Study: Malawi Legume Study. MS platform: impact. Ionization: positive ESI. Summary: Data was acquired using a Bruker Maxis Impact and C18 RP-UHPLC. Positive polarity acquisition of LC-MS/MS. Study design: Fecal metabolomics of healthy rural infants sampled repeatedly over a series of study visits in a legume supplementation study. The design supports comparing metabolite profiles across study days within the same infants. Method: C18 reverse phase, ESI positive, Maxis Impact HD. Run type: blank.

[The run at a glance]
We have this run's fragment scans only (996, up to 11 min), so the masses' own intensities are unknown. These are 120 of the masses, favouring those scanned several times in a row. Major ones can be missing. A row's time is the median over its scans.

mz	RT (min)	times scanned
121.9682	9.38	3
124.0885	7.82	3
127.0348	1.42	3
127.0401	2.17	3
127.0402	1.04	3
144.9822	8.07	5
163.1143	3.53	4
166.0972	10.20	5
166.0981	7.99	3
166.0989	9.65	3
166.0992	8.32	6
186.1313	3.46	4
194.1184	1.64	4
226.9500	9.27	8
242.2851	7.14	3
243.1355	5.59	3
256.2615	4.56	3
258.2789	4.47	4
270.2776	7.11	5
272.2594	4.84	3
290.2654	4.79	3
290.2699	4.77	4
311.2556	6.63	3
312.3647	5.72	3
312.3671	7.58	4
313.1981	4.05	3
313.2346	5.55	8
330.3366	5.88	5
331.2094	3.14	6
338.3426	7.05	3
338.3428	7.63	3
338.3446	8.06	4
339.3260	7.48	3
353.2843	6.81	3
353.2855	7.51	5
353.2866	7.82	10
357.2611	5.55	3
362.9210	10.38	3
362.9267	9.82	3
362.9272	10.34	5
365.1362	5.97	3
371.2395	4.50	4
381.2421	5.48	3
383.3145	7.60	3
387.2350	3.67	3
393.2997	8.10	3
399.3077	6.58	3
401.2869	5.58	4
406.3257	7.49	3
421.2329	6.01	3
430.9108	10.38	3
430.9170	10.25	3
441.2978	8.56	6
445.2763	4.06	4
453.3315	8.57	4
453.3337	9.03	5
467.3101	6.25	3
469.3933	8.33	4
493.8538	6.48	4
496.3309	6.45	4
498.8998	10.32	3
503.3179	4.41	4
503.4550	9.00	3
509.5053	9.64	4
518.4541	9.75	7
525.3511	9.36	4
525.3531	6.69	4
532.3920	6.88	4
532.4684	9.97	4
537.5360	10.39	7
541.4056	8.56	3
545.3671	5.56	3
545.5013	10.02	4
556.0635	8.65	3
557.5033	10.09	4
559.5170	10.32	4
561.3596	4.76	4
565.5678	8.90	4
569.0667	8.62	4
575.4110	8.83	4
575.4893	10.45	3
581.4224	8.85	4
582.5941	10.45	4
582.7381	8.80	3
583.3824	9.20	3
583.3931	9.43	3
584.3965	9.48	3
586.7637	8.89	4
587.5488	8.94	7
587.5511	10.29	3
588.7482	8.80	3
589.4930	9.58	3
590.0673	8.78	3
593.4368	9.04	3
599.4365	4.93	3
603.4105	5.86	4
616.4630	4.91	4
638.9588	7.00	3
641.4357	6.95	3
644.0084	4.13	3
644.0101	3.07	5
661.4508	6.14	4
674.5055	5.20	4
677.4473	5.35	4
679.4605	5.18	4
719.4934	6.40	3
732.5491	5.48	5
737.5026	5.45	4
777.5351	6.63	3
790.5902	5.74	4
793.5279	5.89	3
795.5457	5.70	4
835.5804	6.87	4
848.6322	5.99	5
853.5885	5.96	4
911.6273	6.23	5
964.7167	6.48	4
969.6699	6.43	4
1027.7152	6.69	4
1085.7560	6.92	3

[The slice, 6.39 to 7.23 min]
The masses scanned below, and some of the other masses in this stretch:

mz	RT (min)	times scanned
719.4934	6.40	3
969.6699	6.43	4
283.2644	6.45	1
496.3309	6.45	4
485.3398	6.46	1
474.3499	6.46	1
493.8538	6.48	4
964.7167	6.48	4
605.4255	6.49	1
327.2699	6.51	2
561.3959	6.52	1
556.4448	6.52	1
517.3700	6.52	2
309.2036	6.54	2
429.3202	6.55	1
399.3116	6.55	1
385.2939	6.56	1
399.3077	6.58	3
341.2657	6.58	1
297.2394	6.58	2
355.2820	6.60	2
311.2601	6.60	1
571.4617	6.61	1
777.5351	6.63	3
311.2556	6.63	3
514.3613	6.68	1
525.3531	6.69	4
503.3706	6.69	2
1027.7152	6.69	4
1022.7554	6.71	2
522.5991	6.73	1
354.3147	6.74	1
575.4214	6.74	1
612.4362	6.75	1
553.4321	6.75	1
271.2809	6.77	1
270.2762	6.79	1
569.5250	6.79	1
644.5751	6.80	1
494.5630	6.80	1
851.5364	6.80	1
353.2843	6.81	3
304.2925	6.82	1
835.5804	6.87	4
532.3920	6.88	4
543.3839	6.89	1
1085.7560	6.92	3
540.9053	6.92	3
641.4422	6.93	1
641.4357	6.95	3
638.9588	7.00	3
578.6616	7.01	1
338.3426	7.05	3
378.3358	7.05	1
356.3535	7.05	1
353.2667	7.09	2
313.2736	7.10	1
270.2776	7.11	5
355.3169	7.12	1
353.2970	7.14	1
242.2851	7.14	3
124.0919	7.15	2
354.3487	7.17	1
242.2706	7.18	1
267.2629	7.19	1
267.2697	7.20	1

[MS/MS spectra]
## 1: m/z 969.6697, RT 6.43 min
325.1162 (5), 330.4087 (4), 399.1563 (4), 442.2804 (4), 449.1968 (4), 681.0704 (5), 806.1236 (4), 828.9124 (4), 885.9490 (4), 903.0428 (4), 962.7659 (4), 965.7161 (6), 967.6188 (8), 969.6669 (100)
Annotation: Composition C48H98NaO17+; not identified further. Another ion of the same compound would help confirm this.

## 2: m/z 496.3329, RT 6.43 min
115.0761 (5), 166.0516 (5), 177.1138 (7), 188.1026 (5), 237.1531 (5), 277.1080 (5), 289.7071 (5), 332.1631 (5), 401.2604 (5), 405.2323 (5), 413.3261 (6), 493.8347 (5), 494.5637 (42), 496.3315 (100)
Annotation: Low-mass fragments fit 115.0761 C6H11O2+.

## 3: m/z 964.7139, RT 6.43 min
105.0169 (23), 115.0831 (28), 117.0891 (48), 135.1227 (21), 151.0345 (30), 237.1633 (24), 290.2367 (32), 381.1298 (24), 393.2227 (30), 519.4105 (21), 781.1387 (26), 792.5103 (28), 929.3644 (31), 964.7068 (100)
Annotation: Best ion formula, uncertain: C48H102NO17+. Another ion of the same compound would help confirm this.

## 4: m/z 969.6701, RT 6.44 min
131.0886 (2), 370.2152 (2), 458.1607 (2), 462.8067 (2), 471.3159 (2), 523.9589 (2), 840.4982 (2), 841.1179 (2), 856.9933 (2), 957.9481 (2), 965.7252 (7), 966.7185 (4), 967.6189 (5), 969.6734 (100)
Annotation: Composition C48H98NaO17+; not identified further. Another ion of the same compound would help confirm this.

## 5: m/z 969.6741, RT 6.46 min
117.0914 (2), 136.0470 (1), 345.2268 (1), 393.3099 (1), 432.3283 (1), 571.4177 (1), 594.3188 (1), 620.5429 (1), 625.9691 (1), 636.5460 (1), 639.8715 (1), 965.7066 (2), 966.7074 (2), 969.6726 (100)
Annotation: Best ion formula, uncertain: C48H98NaO17+. Another ion of the same compound would help confirm this.

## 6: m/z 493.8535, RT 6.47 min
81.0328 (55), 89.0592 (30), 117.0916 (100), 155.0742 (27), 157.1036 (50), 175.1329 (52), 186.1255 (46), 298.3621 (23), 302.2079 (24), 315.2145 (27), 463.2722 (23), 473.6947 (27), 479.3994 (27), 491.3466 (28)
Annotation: Low-mass fragments fit 89.0592 C4H9O2+.

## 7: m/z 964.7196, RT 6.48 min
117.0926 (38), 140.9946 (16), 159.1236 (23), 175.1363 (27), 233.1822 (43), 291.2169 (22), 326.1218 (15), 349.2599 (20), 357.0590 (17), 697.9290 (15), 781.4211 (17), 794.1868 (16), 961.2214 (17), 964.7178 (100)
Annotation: Best ion formula, uncertain: C48H102NO17+. Another ion of the same compound would help confirm this.

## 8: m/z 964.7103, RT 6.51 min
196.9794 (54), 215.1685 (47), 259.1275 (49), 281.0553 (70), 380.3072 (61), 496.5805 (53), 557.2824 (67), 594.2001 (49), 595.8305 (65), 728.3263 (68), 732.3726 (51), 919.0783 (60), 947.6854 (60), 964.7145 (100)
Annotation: Best ion formula, uncertain: C48H102NO17+. Another ion of the same compound would help confirm this. Much of the strong signal is not assigned to this ion.

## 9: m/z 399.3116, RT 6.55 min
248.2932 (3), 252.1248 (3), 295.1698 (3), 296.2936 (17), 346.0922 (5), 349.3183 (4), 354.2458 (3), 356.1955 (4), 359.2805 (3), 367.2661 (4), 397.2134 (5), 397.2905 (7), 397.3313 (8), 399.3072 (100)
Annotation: Best ion formula, uncertain: C21H44NaO5+. Another ion of the same compound would help confirm this.

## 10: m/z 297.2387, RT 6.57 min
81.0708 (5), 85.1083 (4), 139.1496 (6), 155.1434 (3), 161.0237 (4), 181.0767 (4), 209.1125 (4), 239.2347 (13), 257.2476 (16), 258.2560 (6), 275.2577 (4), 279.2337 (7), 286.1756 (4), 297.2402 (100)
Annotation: Low-mass fragments fit 81.0708 C6H9+.

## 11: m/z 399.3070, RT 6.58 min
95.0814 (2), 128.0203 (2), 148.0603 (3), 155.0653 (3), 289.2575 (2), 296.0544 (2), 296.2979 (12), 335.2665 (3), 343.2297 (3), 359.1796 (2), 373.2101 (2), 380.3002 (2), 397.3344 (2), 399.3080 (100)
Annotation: Best ion formula, uncertain: C21H44NaO5+. Another ion of the same compound would help confirm this.

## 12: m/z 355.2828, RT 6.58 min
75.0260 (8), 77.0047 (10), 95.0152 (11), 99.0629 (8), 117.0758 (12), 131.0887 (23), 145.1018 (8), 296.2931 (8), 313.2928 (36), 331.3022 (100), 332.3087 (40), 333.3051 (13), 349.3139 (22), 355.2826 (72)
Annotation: Composition C21H39O4+; not identified further. This scan alone may not settle the call. Much of the strong signal is not assigned to this ion.

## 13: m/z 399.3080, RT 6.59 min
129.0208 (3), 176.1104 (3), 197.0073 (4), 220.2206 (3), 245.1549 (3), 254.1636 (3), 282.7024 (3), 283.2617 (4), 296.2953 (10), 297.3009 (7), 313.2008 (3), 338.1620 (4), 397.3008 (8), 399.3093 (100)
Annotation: Composition C21H44NaO5+; not identified further. Another ion of the same compound would help confirm this.

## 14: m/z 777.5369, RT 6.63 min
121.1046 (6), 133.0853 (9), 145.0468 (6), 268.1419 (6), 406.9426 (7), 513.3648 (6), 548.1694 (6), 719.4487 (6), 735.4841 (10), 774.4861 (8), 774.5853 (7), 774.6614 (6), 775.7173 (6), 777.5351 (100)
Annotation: Best ion formula, uncertain: C40H78N2O10P+. This scan alone may not settle the call.

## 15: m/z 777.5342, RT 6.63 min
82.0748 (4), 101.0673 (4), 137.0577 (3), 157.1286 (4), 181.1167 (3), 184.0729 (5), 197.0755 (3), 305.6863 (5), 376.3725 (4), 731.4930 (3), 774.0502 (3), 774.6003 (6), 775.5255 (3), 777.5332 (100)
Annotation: Best ion formula, uncertain: C40H78N2O10P+. This scan alone may not settle the call.

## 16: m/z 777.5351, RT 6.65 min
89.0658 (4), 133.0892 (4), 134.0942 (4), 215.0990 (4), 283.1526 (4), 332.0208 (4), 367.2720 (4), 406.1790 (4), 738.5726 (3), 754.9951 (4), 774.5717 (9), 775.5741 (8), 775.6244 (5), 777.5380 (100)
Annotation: Best ion formula, uncertain: C40H78N2O10P+. This scan alone may not settle the call.

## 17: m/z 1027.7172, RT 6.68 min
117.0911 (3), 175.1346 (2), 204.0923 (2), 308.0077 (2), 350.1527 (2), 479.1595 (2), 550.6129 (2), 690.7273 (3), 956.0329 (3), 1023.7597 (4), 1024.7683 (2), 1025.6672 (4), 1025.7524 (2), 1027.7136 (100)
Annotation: Best ion formula, uncertain: C51H104NaO18+. Another ion of the same compound would help confirm this.

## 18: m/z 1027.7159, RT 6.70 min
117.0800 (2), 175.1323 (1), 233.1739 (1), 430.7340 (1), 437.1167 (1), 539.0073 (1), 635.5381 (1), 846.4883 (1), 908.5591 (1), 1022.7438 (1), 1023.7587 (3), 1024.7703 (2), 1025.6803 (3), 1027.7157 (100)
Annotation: Best ion formula, uncertain: C51H104NaO18+. Another ion of the same compound would help confirm this.

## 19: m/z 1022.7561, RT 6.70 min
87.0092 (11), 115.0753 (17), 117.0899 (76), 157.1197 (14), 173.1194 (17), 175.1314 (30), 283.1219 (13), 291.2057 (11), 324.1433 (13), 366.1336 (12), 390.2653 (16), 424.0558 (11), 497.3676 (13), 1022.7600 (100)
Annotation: Best ion formula, uncertain: C51H108NO18+. Another ion of the same compound would help confirm this.

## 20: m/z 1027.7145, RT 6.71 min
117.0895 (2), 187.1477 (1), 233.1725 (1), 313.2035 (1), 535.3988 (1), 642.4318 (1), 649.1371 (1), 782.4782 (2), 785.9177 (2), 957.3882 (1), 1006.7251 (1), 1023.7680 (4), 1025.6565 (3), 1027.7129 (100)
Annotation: Best ion formula, uncertain: C51H104NaO18+. Another ion of the same compound would help confirm this.

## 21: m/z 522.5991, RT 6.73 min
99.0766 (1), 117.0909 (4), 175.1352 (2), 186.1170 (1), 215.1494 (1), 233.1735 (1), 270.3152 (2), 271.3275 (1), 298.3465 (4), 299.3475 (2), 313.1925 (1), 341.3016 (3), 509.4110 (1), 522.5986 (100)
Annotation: Best ion formula, uncertain: C36H76N+.

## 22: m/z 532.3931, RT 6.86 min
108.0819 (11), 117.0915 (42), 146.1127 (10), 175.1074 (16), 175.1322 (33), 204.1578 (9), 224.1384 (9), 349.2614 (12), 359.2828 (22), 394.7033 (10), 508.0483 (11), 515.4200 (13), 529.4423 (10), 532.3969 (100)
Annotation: Low-mass fragments fit 108.0819 C7H10N+.

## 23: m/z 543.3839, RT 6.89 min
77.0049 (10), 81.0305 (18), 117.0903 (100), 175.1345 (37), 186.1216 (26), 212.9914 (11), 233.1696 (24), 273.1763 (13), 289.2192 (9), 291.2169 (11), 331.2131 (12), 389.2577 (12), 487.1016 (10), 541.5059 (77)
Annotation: Unassigned.

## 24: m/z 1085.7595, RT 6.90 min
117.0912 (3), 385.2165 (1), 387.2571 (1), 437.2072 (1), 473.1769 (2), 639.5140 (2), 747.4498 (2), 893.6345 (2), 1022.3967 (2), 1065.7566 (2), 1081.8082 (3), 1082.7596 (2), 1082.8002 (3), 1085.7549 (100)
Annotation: Best ion formula, uncertain: C54H110NaO19+. Another ion of the same compound would help confirm this.

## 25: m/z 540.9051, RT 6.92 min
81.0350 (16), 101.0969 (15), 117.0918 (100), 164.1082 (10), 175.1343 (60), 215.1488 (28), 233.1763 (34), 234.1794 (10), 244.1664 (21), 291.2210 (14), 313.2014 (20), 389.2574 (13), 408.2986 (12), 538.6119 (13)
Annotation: Low-mass fragments fit 164.1082 C10H14NO+, 117.0918 C6H13O2+, 101.0969 C6H13O+.

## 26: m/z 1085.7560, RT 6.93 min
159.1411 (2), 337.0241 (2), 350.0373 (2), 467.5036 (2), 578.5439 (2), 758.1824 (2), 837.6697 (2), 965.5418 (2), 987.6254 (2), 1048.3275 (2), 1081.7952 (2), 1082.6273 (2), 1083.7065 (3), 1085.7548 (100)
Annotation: Best ion formula, uncertain: C54H110NaO19+. Another ion of the same compound would help confirm this.

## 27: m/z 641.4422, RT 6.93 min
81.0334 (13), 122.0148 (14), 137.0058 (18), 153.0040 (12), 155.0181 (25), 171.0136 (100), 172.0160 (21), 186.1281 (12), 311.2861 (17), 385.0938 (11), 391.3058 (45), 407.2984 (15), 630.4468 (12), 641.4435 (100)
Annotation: Not annotated.

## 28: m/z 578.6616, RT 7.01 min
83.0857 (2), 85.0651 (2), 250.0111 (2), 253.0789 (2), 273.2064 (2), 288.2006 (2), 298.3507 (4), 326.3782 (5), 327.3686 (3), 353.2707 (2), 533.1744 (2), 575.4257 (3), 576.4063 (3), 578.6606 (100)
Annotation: Best ion formula, uncertain: C40H84N+.

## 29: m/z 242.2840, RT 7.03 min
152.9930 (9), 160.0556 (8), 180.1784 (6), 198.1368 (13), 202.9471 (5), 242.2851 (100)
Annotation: Best ion formula, uncertain: C16H36N+.

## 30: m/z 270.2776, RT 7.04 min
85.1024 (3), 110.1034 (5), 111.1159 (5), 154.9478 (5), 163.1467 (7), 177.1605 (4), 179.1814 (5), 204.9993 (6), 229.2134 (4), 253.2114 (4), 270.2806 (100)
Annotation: Best ion formula, uncertain: C17H36NO+. This scan alone may not settle the call.

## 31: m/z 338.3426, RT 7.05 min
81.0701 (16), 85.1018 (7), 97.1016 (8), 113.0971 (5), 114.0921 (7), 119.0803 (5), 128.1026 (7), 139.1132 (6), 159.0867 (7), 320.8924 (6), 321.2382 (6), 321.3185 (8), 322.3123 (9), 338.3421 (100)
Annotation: Best ion formula, uncertain: C22H44NO+.

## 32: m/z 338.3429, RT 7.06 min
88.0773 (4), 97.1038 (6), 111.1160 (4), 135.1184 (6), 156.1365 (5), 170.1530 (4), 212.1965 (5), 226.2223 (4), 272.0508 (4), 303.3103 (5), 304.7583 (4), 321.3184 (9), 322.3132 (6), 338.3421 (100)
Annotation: Best ion formula, uncertain: C22H44NO+.

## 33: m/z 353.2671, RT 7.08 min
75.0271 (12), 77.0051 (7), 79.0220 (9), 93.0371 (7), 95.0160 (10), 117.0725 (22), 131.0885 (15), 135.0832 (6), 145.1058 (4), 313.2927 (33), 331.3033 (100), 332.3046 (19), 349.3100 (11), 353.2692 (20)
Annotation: Best ion formula, uncertain: C21H37O4+. This scan alone may not settle the call. Much of the strong signal is not assigned to this ion.

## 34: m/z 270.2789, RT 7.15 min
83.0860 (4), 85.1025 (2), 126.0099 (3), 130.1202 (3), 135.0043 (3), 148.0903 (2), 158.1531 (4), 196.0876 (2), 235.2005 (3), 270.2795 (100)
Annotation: Best ion formula, uncertain: C17H36NO+.

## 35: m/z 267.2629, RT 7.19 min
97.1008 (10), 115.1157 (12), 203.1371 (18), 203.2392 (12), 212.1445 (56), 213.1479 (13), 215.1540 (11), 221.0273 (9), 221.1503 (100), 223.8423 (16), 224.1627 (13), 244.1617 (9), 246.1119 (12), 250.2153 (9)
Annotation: No annotation.

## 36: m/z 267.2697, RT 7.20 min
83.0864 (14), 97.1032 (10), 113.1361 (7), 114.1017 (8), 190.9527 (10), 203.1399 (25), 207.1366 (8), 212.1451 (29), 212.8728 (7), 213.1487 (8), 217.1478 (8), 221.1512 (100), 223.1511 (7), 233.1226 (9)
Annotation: Best ion formula, uncertain: C18H35O+. This scan alone may not settle the call. Much of the strong signal is not assigned to this ion.

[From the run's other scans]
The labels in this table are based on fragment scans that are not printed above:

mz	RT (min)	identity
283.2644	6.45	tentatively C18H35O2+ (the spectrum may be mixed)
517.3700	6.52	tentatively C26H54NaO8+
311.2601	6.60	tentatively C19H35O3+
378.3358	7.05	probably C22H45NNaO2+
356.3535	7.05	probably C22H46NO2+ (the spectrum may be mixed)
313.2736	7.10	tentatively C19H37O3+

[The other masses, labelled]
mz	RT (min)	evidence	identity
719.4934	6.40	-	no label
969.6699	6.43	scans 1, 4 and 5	probably C48H98NaO17+
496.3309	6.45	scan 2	no label
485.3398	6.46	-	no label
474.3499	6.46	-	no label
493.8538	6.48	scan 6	no label
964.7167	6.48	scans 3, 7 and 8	tentatively C48H102NO17+
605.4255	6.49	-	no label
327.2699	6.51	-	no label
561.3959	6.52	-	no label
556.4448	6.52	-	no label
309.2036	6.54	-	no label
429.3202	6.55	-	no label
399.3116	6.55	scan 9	tentatively C21H44NaO5+
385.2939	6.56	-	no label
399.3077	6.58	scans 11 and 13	tentatively C21H44NaO5+
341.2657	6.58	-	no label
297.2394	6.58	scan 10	no label
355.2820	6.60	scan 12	probably C21H39O4+ (the spectrum may be mixed)
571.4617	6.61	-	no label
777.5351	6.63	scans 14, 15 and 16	tentatively C40H78N2O10P+
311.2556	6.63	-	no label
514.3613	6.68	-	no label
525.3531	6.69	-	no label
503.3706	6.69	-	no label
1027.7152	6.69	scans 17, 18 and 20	tentatively C51H104NaO18+
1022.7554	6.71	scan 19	tentatively C51H108NO18+
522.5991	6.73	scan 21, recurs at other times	tentatively C36H76N+ (perhaps background, or a peak's tail)
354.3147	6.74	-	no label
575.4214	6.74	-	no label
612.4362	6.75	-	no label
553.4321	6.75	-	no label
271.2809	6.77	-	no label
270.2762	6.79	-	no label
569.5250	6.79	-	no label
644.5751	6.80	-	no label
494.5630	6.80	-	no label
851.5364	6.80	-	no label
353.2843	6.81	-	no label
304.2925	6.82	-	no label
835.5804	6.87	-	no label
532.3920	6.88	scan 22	no label
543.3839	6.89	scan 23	no label
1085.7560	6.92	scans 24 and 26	tentatively C54H110NaO19+
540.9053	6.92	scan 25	no label
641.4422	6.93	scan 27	no label
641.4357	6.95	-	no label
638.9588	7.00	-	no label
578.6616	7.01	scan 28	tentatively C40H84N+
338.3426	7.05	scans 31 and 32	tentatively C22H44NO+
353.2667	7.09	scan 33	tentatively C21H37O4+ (the spectrum may be mixed)
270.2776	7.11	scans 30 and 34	tentatively C17H36NO+
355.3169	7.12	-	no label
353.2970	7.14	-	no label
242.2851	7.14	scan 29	tentatively C16H36N+
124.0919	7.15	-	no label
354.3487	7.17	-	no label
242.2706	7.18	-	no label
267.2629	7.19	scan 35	no label
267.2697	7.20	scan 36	tentatively C18H35O+ (the spectrum may be mixed)